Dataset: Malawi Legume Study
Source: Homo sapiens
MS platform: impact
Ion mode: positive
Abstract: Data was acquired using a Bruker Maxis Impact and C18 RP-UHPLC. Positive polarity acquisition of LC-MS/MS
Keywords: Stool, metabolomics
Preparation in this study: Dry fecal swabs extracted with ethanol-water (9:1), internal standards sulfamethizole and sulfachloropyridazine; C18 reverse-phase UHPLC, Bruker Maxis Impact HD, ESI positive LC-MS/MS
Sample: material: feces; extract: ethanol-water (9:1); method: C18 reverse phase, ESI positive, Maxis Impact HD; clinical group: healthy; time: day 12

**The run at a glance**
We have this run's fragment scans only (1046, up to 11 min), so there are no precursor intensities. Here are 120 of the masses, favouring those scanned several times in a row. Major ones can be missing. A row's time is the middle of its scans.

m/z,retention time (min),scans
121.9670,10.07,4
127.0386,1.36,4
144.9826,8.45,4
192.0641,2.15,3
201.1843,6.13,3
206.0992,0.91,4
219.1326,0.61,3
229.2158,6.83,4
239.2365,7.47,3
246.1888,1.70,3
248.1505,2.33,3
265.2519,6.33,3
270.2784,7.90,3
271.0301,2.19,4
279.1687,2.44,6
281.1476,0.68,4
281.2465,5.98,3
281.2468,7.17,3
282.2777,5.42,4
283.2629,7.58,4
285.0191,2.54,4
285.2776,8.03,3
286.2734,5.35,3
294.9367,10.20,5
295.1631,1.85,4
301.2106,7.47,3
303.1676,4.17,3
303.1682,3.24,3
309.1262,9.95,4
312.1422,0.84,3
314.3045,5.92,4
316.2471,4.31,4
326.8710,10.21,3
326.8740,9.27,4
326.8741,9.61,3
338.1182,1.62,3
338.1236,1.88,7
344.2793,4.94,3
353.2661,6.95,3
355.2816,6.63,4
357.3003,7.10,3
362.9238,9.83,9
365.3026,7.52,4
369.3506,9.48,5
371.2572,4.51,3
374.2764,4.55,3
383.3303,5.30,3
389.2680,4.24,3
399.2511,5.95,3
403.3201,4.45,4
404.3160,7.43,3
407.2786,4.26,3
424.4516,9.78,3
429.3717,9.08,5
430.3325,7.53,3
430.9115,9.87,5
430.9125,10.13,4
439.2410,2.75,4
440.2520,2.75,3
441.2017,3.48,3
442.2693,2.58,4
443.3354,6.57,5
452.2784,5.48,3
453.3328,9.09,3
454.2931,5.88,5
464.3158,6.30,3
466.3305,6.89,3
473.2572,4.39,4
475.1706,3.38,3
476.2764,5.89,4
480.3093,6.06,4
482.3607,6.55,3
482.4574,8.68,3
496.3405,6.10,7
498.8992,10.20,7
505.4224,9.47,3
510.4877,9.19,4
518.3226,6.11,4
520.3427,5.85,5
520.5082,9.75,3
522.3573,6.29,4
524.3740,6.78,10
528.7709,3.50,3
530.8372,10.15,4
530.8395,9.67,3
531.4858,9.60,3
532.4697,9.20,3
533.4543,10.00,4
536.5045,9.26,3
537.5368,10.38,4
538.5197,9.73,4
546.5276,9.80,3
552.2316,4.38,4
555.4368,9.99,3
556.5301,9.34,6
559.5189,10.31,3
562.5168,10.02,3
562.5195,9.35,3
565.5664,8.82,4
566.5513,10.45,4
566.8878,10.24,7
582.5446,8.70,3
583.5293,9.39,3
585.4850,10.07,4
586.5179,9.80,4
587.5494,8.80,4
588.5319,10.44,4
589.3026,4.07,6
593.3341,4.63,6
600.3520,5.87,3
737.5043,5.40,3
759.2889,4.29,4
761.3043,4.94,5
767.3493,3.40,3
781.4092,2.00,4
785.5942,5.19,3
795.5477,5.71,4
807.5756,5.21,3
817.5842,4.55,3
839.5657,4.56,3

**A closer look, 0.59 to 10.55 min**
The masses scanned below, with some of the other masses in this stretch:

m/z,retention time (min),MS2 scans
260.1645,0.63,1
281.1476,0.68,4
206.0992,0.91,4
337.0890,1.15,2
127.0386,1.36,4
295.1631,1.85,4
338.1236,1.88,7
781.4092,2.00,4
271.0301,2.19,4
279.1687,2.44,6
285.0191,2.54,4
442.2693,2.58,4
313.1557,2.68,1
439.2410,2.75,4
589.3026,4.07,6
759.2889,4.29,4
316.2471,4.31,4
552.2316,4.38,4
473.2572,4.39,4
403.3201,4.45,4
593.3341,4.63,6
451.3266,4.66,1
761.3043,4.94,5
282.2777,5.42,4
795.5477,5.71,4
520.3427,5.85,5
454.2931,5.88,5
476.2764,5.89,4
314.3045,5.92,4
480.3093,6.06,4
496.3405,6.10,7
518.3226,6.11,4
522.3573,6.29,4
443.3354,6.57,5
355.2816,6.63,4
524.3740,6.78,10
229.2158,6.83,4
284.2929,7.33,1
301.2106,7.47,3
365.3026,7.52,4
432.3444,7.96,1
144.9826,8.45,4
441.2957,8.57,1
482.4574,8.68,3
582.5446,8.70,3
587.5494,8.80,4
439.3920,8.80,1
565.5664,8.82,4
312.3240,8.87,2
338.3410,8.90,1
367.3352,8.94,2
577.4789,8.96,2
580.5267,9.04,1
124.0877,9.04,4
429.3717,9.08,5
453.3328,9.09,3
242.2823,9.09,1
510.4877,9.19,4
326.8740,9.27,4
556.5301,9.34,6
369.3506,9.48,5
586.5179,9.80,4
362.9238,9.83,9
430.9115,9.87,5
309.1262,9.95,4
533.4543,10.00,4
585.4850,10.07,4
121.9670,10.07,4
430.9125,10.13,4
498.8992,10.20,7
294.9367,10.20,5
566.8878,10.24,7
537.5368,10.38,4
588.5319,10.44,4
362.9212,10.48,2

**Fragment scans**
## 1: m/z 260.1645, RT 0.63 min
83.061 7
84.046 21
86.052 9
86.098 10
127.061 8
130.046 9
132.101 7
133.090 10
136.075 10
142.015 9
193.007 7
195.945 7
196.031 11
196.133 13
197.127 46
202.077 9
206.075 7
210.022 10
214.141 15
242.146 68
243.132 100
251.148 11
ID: Best ion formula, uncertain: C16H22NO2+. Much of the strong signal is not assigned to this ion.

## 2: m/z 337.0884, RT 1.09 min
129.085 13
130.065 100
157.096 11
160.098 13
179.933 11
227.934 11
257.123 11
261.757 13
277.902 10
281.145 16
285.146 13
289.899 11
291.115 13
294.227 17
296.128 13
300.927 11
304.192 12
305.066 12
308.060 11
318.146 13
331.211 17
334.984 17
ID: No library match. No formula scored well. Precursor loses HPO3 to 257.123. Small ions: 130.065 C9H8N+.

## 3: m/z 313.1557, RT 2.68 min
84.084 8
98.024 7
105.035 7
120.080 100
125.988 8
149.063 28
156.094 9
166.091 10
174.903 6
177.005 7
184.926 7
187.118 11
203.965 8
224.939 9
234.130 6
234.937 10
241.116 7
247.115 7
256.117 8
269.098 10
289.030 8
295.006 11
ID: [M+H]+ of C18H20N2O3; a weak lead is Phe-Phe, NC(Cc1ccccc1)C(=O)NC(Cc1ccccc1)C(=O)O or something close to it. Estimated probability 0.58.
Fragment ions:
  98.024 C4H4NO2+
  120.080 C8H10N+

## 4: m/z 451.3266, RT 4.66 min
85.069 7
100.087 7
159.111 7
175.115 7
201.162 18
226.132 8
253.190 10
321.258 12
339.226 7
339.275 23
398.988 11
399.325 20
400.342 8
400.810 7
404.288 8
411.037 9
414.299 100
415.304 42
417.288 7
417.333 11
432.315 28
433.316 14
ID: Best ion formula, uncertain: C23H47O8+. Possibly formed in the source. Estimated probability 0.68.
Fragment ions:
  417.288 C22H41O7+

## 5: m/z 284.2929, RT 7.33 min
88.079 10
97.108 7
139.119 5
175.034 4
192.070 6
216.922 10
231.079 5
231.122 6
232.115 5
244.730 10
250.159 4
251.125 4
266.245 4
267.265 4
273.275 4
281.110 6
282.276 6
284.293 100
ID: Best ion formula, uncertain: C18H38NO+. This scan alone may not settle the call.

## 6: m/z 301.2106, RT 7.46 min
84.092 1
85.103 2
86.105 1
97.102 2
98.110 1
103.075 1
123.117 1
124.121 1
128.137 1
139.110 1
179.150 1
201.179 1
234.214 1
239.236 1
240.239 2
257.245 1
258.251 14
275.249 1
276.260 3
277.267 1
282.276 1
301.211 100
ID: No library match. No formula scored well. Small ions: 123.117 C9H15+, 97.102 C7H13+.

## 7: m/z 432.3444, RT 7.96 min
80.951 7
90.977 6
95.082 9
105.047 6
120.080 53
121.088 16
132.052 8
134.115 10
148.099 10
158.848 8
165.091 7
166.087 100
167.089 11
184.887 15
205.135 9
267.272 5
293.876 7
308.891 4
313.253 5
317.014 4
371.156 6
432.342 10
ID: Ion formula C27H46NO3+; adduct and structure open. This scan alone may not settle the call. Estimated probability 0.97.
Fragment ions:
  120.080 C8H10N+
  165.091 C10H13O2+
  166.087 C9H12NO2+
  313.253 C22H33O+

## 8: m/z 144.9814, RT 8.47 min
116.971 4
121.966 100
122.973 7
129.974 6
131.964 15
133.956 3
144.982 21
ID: Likely inorganic or metal-containing ion. Estimated probability 0.80.

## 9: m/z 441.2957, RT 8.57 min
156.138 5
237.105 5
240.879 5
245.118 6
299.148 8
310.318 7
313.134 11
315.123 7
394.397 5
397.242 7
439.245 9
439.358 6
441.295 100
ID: Best ion formula, uncertain: C26H42NaO4+. This ion alone may not settle the call.

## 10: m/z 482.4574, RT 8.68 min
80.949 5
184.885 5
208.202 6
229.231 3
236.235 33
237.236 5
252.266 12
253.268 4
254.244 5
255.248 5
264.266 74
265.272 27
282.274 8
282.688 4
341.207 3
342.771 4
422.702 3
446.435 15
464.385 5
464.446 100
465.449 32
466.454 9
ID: Best ion formula, uncertain: C30H60NO3+. This ion alone may not settle the call.

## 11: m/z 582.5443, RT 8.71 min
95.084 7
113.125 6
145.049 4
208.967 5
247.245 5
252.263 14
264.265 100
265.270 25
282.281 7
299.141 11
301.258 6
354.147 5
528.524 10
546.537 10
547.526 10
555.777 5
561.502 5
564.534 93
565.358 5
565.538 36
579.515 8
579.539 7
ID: Ion formula C36H72NO4+; adduct and structure open. This scan alone may not settle the call.

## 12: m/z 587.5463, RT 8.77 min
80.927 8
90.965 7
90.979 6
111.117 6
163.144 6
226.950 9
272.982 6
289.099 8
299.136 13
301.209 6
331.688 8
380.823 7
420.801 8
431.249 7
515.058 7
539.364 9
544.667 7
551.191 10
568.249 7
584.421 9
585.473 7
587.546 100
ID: Best ion formula, uncertain: C36H72N2NaO2+. This ion alone may not settle the call.

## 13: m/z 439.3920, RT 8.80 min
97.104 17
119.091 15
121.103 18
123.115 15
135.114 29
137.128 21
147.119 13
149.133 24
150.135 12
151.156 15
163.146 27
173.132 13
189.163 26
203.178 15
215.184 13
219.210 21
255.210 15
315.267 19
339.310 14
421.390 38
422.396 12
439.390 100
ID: Best ion formula, uncertain: C31H51O+.

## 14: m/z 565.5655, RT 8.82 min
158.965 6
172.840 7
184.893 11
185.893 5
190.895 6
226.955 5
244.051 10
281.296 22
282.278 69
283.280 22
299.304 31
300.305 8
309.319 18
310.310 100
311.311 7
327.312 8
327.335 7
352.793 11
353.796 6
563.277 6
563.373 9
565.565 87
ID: Best ion formula, uncertain: C36H73N2O2+. Estimated probability 0.59.
Fragment ions:
  281.296 C18H37N2+
  282.278 C18H36NO+
  299.304 C18H39N2O+
  310.310 C20H40NO+
  327.335 C20H43N2O+
  565.565 precursor
Structure candidates for C36H72N2O2 [M+H]+, most likely first:
  0.37 N-[2-(hexadecanoylamino)ethyl]octadecanamide, CCCCCCCCCCCCCCCCCC(=O)NCCNC(=O)CCCCCCCCCCCCCCC
  0.06 N-[4-(hexadecanoylamino)butyl]hexadecanamide, CCCCCCCCCCCCCCCC(=O)NCCCCNC(=O)CCCCCCCCCCCCCCC
  0.57 none of these

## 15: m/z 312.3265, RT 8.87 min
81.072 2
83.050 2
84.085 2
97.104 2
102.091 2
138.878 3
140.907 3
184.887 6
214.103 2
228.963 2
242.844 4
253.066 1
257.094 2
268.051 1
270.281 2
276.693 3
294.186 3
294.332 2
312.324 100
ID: Best ion formula, uncertain: C20H42NO+. This scan alone may not settle the call.

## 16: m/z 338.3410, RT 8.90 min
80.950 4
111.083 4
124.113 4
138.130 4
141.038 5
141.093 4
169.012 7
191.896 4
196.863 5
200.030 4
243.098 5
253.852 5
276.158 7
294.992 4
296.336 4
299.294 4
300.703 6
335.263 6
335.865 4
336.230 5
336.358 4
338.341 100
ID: Best ion formula, uncertain: C22H44NO+. This scan alone may not settle the call.

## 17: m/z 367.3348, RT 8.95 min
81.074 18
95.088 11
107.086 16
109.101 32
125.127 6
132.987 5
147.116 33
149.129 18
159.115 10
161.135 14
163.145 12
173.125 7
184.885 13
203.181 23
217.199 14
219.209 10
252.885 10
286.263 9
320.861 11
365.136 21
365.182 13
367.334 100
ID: Best ion formula, uncertain: C27H43+.

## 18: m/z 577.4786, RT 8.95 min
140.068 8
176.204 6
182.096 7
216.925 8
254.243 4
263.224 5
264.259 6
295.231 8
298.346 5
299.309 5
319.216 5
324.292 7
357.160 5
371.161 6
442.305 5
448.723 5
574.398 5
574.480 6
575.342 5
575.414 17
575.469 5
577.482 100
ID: Best ion formula, uncertain: C36H65O5+. This scan alone may not settle the call.

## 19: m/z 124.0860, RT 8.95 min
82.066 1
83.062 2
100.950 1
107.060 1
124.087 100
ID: Best ion formula, uncertain: C6H10N3+.

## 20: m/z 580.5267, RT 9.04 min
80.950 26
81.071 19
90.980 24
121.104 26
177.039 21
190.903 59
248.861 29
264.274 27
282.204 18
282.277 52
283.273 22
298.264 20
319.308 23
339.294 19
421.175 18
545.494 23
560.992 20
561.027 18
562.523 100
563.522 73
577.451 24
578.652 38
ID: Best ion formula, uncertain: C36H70NO4+. This scan alone may not settle the call.

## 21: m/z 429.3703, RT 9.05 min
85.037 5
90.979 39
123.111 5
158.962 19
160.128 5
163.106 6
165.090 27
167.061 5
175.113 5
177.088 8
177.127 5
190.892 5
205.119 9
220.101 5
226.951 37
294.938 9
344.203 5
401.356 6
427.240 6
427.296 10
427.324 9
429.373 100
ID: Ion formula C29H49O2+; adduct and structure open. This scan alone may not settle the call.

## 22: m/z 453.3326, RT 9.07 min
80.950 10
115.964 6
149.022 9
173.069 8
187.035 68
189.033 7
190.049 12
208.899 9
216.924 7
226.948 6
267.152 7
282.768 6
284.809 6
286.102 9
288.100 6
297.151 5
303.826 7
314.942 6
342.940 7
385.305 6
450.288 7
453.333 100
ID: Best ion formula, uncertain: C30H45O3+. This scan alone may not settle the call.

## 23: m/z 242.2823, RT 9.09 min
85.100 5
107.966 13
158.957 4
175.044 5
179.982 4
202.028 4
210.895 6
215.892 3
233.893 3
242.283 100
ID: Best ion formula, uncertain: C16H36N+. This scan alone may not settle the call.

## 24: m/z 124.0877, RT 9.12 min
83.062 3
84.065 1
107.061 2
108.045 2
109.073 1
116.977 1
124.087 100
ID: Best ion formula, uncertain: C6H10N3+. This scan alone may not settle the call.

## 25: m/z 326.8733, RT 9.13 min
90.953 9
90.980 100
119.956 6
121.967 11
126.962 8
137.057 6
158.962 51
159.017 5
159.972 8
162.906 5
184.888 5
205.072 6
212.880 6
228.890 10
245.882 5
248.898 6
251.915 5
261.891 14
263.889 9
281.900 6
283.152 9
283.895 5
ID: Likely inorganic or metal-containing ion. This scan alone may not settle the call. Estimated probability 0.74.

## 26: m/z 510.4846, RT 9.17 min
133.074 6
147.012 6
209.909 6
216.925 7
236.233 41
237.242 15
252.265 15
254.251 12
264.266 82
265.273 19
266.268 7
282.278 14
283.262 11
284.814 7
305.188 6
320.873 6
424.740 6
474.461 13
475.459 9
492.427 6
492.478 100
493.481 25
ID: Ion formula C32H64NO3+; adduct and structure open. This scan alone may not settle the call.

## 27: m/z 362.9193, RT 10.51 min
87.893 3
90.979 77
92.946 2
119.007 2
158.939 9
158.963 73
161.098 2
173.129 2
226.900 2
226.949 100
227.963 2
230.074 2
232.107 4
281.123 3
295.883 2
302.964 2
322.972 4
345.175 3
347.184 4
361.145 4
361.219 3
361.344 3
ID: Likely inorganic or metal-containing ion. Estimated probability 0.80.

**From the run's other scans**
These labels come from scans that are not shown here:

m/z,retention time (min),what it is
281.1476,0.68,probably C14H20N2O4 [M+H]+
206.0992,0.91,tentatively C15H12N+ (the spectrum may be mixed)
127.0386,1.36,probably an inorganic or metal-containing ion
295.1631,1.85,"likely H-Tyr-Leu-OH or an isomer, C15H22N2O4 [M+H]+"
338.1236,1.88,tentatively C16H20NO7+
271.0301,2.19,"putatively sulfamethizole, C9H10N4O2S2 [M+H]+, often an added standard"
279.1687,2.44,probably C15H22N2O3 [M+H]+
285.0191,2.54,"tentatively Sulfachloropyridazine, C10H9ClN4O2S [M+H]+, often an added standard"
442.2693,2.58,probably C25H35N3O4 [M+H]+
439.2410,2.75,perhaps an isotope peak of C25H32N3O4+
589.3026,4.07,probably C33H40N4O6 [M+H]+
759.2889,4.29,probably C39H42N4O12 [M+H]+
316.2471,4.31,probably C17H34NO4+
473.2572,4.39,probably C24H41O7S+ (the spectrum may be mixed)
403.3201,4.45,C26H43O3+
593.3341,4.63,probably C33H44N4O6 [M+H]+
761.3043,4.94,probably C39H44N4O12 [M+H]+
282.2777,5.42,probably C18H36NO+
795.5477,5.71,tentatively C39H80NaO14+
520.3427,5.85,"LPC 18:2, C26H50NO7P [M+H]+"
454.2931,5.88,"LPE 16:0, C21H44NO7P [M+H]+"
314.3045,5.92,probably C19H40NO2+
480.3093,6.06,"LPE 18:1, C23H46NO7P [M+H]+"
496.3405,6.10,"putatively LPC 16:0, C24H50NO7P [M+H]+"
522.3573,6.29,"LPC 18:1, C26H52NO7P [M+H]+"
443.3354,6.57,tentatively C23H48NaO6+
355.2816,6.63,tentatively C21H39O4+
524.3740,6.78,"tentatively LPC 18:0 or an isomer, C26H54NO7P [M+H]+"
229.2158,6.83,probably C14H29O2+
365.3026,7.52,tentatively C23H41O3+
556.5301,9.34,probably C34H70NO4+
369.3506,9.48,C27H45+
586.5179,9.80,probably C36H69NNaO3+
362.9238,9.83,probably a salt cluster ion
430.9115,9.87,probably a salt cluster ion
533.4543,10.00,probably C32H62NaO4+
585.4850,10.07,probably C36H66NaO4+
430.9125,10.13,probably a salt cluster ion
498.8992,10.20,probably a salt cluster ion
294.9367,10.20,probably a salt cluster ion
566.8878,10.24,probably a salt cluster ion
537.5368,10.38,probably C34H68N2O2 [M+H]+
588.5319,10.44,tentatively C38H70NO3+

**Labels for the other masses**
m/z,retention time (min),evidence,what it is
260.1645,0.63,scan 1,tentatively C16H22NO2+ (the spectrum may be mixed)
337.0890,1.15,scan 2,unknown
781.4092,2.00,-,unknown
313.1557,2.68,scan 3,"tentatively Phe-Phe or an isomer, C18H20N2O3 [M+H]+"
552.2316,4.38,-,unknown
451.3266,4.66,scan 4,tentatively C23H47O8+
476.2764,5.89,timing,probably [M+Na]+ of the molecule that gives 454.2931 (LPE 16:0)
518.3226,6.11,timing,probably [M+Na]+ of the molecule that gives 496.3405 (putatively LPC 16:0)
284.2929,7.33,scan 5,tentatively C18H38NO+
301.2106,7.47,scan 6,unknown
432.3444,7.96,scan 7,probably C27H46NO3+
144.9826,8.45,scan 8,probably an inorganic or metal-containing ion
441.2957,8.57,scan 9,tentatively C26H42NaO4+
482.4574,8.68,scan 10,tentatively C30H60NO3+
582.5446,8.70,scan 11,probably C36H72NO4+
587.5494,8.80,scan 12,tentatively C36H72N2NaO2+
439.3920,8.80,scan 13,tentatively C31H51O+
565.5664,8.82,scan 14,tentatively C36H73N2O2+
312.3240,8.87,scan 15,tentatively C20H42NO+
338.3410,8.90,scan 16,tentatively C22H44NO+
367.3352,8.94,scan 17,tentatively C27H43+
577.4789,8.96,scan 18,tentatively C36H65O5+
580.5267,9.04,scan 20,tentatively C36H70NO4+
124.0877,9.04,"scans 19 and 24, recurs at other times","tentatively C6H10N3+ (perhaps background, or a peak's tail)"
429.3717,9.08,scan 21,probably C29H49O2+
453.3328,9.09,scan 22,tentatively C30H45O3+
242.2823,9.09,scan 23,tentatively C16H36N+
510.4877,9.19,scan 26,probably C32H64NO3+
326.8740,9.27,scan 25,probably an inorganic or metal-containing ion
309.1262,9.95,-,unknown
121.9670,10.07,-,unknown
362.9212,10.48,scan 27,probably an inorganic or metal-containing ion

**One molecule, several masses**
- At 5.88 min, 2 masses probably come from one molecule, LPE 16:0 (C21H44NO7P): 454.2931 [M+H]+ and 476.2764 [M+Na]+.
- At 6.10 min, 2 masses probably come from one molecule, putatively LPC 16:0 (C24H50NO7P): 496.3405 [M+H]+ and 518.3226 [M+Na]+.